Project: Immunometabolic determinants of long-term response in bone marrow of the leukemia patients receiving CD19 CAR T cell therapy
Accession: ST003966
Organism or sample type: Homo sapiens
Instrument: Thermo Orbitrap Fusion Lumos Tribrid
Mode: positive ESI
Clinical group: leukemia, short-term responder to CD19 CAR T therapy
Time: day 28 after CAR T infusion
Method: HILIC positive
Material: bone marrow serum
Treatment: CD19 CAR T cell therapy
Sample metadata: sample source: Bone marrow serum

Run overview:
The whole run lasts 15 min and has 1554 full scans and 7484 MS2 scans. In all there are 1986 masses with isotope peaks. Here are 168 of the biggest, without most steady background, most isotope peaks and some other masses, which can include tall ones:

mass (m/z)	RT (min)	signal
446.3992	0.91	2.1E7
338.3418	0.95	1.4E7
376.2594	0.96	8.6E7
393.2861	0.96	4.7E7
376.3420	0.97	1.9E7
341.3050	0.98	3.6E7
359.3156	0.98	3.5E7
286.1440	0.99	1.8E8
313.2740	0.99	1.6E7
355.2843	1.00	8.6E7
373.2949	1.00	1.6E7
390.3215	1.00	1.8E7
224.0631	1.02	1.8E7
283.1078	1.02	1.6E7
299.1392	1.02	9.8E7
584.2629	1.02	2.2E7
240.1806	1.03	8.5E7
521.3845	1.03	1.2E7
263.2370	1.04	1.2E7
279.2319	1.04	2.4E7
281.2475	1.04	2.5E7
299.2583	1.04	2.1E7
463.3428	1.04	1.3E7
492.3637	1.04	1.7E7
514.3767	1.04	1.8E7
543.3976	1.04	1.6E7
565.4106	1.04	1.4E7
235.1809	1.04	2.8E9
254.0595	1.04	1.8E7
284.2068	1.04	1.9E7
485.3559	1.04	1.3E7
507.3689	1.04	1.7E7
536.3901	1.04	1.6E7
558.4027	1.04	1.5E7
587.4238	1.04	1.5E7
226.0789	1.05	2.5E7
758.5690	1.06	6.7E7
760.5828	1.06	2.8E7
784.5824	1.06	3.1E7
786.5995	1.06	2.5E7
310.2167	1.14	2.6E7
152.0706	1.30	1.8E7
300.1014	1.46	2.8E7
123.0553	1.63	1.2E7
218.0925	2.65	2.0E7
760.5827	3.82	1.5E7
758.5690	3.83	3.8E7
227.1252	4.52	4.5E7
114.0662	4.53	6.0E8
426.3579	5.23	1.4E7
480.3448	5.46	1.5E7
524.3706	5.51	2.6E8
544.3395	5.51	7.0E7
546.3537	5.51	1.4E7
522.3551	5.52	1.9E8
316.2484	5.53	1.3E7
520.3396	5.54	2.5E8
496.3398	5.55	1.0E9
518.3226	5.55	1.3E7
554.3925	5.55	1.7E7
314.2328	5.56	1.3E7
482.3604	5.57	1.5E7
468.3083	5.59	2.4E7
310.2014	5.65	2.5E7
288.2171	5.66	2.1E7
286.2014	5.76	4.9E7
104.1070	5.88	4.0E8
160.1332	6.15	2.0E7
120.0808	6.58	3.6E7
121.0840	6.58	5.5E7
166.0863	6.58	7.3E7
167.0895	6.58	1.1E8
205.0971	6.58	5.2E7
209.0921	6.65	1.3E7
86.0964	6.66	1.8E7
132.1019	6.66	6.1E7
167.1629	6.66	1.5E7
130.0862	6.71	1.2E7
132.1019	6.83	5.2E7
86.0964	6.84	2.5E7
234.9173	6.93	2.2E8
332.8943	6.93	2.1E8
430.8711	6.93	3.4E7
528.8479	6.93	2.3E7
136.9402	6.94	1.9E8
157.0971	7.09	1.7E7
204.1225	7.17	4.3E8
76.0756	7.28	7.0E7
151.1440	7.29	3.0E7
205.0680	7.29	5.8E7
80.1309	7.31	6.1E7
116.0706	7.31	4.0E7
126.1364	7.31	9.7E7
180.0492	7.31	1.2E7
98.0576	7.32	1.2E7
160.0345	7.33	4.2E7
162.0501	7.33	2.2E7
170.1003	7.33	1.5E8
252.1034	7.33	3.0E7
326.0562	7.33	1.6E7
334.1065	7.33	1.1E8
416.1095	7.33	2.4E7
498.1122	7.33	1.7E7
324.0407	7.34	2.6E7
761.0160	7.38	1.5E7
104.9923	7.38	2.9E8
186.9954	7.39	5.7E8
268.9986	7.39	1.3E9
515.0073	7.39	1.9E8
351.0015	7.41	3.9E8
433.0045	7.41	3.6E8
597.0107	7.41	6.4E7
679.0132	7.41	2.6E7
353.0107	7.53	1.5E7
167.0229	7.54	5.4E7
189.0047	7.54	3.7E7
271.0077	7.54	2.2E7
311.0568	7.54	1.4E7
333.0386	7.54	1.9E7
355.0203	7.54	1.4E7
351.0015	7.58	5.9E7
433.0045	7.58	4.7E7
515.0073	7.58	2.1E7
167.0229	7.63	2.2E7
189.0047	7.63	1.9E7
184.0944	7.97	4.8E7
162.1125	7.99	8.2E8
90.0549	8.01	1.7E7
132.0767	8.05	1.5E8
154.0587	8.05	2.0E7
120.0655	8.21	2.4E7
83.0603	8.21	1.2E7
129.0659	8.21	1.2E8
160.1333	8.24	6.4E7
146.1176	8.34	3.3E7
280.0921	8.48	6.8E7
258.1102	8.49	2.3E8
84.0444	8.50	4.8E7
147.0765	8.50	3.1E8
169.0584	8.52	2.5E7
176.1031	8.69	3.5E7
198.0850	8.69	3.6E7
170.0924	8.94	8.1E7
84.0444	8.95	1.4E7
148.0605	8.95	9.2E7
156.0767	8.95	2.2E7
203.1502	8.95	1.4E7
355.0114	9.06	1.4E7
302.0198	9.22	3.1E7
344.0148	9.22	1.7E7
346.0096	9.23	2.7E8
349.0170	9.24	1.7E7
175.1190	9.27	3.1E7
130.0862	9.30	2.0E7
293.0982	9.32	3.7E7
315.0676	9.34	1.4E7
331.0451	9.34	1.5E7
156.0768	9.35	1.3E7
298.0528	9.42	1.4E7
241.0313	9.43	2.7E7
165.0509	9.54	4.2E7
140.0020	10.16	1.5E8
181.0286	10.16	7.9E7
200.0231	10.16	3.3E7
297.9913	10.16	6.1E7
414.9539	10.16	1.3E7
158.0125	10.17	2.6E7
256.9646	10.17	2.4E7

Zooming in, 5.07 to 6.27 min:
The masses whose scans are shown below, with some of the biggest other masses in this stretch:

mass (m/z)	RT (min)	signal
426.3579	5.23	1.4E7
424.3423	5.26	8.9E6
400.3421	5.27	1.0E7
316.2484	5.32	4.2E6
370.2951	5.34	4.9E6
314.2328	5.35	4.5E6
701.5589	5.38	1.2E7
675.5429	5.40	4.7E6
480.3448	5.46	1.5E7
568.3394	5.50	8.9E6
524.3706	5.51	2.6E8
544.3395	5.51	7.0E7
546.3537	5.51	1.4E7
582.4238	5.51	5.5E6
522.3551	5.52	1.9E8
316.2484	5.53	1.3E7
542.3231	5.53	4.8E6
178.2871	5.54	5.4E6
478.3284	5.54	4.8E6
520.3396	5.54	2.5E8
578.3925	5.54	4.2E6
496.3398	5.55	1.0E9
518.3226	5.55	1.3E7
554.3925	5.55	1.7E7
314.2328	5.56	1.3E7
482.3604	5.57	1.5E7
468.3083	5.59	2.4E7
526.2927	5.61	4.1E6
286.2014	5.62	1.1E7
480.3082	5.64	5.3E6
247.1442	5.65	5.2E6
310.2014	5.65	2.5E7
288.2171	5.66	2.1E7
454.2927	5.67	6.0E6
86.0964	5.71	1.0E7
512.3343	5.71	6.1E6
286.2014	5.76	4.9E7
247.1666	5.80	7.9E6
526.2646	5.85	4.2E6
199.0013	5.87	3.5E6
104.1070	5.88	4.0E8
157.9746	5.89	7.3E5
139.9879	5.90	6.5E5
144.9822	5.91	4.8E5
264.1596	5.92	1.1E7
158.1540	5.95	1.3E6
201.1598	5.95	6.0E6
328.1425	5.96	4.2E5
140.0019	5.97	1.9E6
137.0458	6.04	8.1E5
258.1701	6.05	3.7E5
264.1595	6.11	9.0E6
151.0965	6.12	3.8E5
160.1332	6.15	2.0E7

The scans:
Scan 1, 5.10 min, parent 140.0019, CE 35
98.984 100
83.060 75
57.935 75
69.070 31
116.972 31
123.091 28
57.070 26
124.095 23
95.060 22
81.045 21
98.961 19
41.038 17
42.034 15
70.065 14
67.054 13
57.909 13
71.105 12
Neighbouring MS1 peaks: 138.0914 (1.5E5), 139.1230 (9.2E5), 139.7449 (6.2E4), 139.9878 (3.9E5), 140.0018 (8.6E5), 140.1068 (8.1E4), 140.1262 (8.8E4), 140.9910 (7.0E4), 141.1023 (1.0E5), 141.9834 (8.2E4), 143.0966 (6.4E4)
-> Likely inorganic or metal-containing ion. Estimated probability 0.80.

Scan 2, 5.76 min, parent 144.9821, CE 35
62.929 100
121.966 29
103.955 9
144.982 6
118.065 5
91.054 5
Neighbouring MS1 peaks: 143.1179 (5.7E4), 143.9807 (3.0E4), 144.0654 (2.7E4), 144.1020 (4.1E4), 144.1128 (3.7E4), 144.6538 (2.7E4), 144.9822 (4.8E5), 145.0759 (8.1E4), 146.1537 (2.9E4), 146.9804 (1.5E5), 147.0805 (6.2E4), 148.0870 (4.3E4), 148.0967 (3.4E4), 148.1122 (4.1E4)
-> Likely inorganic or metal-containing ion. Estimated probability 0.80.

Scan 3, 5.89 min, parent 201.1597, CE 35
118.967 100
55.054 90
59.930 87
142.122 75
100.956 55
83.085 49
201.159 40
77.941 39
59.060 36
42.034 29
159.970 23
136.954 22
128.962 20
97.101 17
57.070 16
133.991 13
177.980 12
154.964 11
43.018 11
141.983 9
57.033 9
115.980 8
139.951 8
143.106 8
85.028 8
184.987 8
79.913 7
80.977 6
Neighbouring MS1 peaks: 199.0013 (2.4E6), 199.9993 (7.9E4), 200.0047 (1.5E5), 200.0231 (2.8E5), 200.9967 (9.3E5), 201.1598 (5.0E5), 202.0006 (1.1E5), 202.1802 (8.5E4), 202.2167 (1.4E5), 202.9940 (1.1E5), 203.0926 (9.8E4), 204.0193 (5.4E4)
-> Best ion formula, uncertain: C10H21N2O2+. This scan alone may not settle the call. Much of the strong signal is not assigned to this ion. The spectrum may be mixed.

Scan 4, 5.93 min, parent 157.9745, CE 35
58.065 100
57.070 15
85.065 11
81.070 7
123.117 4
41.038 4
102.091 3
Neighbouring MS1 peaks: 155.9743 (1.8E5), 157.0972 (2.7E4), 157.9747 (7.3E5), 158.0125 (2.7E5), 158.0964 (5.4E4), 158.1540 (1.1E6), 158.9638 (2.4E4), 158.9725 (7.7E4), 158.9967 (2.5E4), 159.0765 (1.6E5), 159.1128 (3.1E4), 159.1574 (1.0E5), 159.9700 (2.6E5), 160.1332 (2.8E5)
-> Unassigned. The spectrum may be mixed.

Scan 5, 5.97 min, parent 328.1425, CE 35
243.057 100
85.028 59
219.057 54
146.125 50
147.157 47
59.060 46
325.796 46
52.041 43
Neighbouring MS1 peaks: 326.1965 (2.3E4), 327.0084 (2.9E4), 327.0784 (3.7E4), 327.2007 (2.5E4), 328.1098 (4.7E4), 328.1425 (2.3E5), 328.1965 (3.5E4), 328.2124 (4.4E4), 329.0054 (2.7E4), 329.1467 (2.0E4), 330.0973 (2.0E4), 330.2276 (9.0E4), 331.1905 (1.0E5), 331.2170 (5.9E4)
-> The ion is C12H26NO7S+. This scan alone may not settle the call. Much of the strong signal is not assigned to this ion.

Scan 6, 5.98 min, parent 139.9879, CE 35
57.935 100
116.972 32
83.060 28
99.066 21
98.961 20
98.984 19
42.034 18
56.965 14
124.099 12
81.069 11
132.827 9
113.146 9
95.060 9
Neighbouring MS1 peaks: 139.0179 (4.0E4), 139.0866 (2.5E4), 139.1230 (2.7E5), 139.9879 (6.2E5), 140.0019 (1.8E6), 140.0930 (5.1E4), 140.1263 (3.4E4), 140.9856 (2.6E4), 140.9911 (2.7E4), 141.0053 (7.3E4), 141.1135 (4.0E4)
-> Likely inorganic or metal-containing ion. Estimated probability 0.80. The spectrum may be mixed.

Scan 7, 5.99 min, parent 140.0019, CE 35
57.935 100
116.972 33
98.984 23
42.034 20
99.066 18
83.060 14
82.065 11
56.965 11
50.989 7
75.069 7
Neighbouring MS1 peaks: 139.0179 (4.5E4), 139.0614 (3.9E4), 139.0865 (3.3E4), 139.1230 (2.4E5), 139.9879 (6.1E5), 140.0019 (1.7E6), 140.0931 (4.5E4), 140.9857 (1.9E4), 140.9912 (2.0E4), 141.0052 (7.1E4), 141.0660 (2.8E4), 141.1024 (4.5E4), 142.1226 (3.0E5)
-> Likely inorganic or metal-containing ion. This scan alone may not settle the call. Estimated probability 0.78.

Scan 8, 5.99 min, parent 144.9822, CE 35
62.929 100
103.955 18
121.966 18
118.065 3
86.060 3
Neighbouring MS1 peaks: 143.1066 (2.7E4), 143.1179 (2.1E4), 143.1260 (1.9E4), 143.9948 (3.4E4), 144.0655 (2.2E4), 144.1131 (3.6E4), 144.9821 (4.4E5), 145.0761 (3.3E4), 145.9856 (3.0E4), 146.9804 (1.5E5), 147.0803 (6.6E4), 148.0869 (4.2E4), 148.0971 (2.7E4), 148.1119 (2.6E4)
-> Likely inorganic or metal-containing ion. Estimated probability 0.80.

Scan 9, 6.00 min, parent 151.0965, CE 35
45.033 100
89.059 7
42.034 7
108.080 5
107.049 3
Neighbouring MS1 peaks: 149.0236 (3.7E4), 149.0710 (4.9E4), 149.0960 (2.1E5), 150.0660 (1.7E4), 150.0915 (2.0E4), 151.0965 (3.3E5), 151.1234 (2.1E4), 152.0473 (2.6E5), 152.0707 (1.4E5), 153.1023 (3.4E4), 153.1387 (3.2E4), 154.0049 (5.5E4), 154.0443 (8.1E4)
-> The ion is C6H15O4+. This scan alone may not settle the call. Estimated probability 0.97.
Assigned peaks:
  45.033 = C2H5O+
  89.059 = C4H9O2+ (loss of C2H6O2)
Structure candidates for C6H14O4 [M+H]+, most likely first:
  Triethylene glycol, OCCOCCOCCO: 0.36
  2,4-dimethoxybutane-1,3-diol, COCC(O)C(CO)OC: 0.07
  1-methoxypentane-2,3,4-triol, COCC(O)C(O)C(C)O: 0.03
  other: 0.54

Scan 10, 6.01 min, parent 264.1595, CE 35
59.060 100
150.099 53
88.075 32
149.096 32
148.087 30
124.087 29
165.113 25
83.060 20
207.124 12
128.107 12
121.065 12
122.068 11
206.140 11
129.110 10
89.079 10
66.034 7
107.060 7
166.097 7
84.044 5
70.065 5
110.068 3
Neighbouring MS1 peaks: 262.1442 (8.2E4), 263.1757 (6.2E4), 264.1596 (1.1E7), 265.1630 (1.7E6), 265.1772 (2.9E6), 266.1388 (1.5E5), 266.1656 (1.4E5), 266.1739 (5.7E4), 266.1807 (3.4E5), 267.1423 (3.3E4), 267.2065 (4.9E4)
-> Best ion formula, uncertain: C15H22NO3+. Much of the strong signal is not assigned to this ion.

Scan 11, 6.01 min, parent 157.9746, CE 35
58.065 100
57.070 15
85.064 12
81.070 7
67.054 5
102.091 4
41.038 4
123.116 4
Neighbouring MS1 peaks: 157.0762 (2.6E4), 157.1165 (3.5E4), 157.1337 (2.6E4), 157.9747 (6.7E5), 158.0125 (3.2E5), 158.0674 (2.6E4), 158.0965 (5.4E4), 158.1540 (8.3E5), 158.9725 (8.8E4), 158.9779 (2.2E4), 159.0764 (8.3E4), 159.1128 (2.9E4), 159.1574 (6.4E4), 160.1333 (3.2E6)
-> No annotation. The spectrum may be mixed.

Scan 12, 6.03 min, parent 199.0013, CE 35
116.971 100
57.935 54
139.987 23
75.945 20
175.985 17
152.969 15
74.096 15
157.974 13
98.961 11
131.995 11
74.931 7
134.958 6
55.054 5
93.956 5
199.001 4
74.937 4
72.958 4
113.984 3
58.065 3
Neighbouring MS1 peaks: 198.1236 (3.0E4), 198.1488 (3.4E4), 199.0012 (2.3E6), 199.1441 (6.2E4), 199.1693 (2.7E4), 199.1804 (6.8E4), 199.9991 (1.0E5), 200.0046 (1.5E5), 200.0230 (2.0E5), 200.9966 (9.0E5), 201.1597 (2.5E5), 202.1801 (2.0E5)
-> Likely inorganic or metal-containing ion. Estimated probability 0.80.

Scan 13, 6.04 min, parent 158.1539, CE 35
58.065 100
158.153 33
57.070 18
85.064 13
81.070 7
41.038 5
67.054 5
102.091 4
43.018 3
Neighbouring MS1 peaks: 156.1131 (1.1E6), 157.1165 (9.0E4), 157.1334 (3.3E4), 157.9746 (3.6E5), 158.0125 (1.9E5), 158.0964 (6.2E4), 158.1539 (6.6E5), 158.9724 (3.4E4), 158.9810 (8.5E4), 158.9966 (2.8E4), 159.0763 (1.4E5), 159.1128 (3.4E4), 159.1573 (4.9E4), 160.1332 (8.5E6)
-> [M+H]+ of C9H19NO, probably 2,2,6,6-Tetramethyl-4-piperidinol, CC1(C)CC(O)CC(C)(C)N1. Estimated probability 0.74.
Assigned peaks:
  41.038 = C3H5+
  57.070 = C4H9+
  58.065 = C3H8N+
  67.054 = C5H7+
  81.070 = C6H9+
  85.064 = C5H9O+ (loss of C4H11N)
  102.091 = C5H12NO+ (loss of C4H8)
  158.153 = precursor
Structure candidates for C9H19NO [M+H]+, most likely first:
  2,2,6,6-Tetramethyl-4-piperidinol, CC1(C)CC(O)CC(C)(C)N1: 0.74
  other: 0.26

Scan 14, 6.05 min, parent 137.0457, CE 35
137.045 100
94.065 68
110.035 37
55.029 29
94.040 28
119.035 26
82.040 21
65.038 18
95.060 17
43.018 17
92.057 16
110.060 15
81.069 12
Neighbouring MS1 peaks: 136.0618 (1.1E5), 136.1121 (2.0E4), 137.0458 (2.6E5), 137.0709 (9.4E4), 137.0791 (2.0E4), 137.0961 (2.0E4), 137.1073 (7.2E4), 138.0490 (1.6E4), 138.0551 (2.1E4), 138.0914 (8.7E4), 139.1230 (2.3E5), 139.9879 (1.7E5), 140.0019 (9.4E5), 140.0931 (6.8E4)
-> C5H5N4O+; most likely C5H4N4O as [M+H]+. No structure assigned. Estimated probability 0.96.
Assigned peaks:
  43.018 = C2H3O+ (loss of C3H2N4)
  55.029 = C2H3N2+ (loss of C3H2N2O)
  82.040 = C3H4N3+ (loss of C2HNO)
  94.040 = C4H4N3+ (loss of HNCO)
  110.035 = C4H4N3O+ (loss of HCN)
  119.035 = C5H3N4+ (loss of H2O)
  137.045 = precursor
Structure candidates for C5H4N4O [M+H]+, most likely first:
  Hypoxanthine, Oc1ncnc2nc[nH]c12: 0.27
  Allopurinol, Oc1ncnc2n[nH]cc12: 0.13
  3H-[1,2,4]triazolo[1,5-c]pyrimidin-7-one, O=c1cc2nc[nH]n2cn1: 0.09
  8H-purin-2-ol, Oc1ncc2c(n1)=NCN=2: 0.08
  other: 0.43

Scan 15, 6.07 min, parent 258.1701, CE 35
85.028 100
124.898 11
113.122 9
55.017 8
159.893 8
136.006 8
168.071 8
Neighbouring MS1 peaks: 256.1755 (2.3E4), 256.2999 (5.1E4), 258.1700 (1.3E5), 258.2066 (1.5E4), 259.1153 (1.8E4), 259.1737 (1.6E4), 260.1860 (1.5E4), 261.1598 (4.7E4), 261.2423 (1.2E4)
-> Best ion formula, uncertain: C13H24NO4+. Estimated probability 0.89.
Assigned peaks:
  55.017 = C3H3O+
  85.028 = C4H5O2+

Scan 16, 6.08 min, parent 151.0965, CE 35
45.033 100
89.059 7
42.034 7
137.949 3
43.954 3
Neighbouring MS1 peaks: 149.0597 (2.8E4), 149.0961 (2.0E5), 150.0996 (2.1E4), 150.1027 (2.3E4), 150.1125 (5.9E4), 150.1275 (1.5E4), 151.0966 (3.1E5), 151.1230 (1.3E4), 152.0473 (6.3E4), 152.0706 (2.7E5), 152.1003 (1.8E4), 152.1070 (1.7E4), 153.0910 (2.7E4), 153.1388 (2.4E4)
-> [M+H]+ of C6H14O4, probably Triethylene glycol, OCCOCCOCCO. Estimated probability 0.77.
Assigned peaks:
  45.033 = C2H5O+
  89.059 = C4H9O2+ (loss of C2H6O2)
Structure candidates for C6H14O4 [M+H]+, most likely first:
  Triethylene glycol, OCCOCCOCCO: 0.77
  other: 0.23

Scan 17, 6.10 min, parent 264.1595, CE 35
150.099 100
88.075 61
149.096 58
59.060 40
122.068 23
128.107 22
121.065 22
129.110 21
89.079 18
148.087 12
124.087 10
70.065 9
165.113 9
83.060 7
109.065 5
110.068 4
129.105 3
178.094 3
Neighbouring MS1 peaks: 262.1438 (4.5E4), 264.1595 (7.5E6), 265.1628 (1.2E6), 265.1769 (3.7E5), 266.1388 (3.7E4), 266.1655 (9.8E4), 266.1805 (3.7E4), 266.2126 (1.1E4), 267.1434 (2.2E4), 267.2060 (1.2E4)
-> C15H22NO3+; most likely C15H21NO3 as [M+H]+. No structure assigned. Much of the strong signal is not assigned to this ion.

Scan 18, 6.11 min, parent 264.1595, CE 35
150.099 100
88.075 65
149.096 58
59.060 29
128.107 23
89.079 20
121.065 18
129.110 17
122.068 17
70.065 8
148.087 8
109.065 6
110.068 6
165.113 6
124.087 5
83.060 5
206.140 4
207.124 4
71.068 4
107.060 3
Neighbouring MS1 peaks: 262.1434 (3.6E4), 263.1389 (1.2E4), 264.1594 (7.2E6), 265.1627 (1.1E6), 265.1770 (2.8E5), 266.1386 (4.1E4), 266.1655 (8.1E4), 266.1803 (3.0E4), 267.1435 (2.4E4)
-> C15H22NO3+; most likely C15H21NO3 as [M+H]+. No structure assigned. Much of the strong signal is not assigned to this ion.

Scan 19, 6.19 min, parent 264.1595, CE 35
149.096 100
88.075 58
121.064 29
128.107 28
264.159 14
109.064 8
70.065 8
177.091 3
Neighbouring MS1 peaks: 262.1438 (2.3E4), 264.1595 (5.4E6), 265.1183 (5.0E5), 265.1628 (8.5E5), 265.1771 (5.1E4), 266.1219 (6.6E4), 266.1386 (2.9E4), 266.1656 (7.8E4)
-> The ion is C15H22NO3+. Estimated probability 1.00.
Assigned peaks:
  70.065 = C4H8N+
  88.075 = C4H10NO+
  109.064 = C7H9O+
  121.064 = C8H9O+
  128.107 = C7H14NO+
  149.096 = C10H13O+
  264.159 = precursor

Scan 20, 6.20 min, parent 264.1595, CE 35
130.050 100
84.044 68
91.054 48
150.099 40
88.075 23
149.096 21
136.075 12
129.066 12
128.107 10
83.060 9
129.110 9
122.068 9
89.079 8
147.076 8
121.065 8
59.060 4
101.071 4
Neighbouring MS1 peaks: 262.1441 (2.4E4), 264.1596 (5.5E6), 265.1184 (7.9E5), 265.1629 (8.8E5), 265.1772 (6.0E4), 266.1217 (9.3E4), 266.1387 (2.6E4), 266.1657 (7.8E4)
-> The ion is C15H22NO3+. Estimated probability 0.99.
Assigned peaks:
  84.044 = C4H6NO+
  88.075 = C4H10NO+
  91.054 = C7H7+
  121.065 = C8H9O+
  128.107 = C7H14NO+
  130.050 = C5H8NO3+
  136.075 = C8H10NO+
  149.096 = C10H13O+

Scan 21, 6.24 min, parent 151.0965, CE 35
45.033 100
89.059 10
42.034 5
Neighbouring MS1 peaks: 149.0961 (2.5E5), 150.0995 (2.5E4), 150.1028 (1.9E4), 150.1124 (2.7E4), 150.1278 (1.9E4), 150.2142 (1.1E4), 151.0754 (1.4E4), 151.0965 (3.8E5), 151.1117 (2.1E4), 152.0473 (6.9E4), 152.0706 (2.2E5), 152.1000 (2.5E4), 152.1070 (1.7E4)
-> [M+H]+ of C6H14O4, probably Triethylene glycol, OCCOCCOCCO. Estimated probability 0.77.
Assigned peaks:
  45.033 = C2H5O+
  89.059 = C4H9O2+ (loss of C2H6O2)
Structure candidates for C6H14O4 [M+H]+, most likely first:
  Triethylene glycol, OCCOCCOCCO: 0.77
  other: 0.23

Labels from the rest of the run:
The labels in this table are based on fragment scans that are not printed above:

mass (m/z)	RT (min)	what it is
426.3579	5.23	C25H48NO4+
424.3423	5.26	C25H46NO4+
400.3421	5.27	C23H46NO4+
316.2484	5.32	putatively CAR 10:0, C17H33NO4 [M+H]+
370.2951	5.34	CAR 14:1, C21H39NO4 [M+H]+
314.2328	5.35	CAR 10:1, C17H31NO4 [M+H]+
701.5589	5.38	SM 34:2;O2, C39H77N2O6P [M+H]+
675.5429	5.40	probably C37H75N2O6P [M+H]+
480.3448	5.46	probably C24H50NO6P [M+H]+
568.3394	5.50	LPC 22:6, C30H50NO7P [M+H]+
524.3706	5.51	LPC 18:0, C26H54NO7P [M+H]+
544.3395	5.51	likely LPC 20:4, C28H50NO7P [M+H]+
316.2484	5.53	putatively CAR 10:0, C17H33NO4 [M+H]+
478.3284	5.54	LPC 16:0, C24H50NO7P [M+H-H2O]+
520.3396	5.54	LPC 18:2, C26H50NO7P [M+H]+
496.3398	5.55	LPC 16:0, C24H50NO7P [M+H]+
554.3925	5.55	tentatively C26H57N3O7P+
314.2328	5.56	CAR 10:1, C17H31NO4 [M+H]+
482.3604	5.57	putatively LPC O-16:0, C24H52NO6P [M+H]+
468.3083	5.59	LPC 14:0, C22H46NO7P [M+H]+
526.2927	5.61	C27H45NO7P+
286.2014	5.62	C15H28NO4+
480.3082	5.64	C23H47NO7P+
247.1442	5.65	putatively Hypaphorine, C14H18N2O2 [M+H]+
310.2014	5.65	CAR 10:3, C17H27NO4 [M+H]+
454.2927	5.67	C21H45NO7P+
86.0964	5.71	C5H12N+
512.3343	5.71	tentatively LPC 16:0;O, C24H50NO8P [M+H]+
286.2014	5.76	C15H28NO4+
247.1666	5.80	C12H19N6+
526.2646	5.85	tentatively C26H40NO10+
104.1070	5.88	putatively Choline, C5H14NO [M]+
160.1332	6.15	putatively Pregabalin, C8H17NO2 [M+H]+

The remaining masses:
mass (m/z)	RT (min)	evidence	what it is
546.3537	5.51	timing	probably [M+Na]+ of the molecule that gives 524.3706 (LPC 18:0)
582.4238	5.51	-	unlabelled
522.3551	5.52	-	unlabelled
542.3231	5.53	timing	probably [M+Na]+ of the molecule that gives 520.3396 (LPC 18:2)
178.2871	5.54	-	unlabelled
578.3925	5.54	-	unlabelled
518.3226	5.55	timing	probably [M+Na]+ of the molecule that gives 496.3398 (LPC 16:0)
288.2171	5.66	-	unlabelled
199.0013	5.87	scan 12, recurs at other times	probably an inorganic or metal-containing ion (perhaps background, or a peak's tail)
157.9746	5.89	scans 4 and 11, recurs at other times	unlabelled (perhaps background, or a peak's tail)
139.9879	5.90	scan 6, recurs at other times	probably an inorganic or metal-containing ion (perhaps background, or a peak's tail)
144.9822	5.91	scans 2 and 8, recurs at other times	probably an inorganic or metal-containing ion (perhaps background, or a peak's tail)
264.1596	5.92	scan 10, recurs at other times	tentatively C15H22NO3+ (the spectrum may be mixed) (perhaps background, or a peak's tail)
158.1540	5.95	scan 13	likely 2,2,6,6-Tetramethyl-4-piperidinol, C9H19NO [M+H]+, usually a lab contaminant
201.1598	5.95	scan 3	tentatively C10H21N2O2+ (the spectrum may be mixed)
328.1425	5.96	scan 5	probably C12H26NO7S+ (the spectrum may be mixed)
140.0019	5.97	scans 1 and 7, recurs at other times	probably an inorganic or metal-containing ion (perhaps background, or a peak's tail)
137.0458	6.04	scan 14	probably C5H4N4O [M+H]+
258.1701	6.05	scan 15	tentatively C13H24NO4+
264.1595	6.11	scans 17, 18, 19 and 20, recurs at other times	probably C15H21NO3 [M+H]+ (the spectrum may be mixed) (perhaps background, or a peak's tail)
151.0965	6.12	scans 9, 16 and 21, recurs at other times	likely Triethylene glycol, C6H14O4 [M+H]+, usually a lab contaminant (perhaps background, or a peak's tail)

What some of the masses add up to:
- At 5.51 min, 2 masses probably come from one molecule, LPC 18:0 (C26H54NO7P): 524.3706 [M+H]+ and 546.3537 [M+Na]+.
- At 5.54 min, 2 masses probably come from one molecule, LPC 18:2 (C26H50NO7P): 520.3396 [M+H]+ and 542.3231 [M+Na]+.
- At 5.55 min, 2 masses probably come from one molecule, LPC 16:0 (C24H50NO7P): 496.3398 [M+H]+ and 518.3226 [M+Na]+.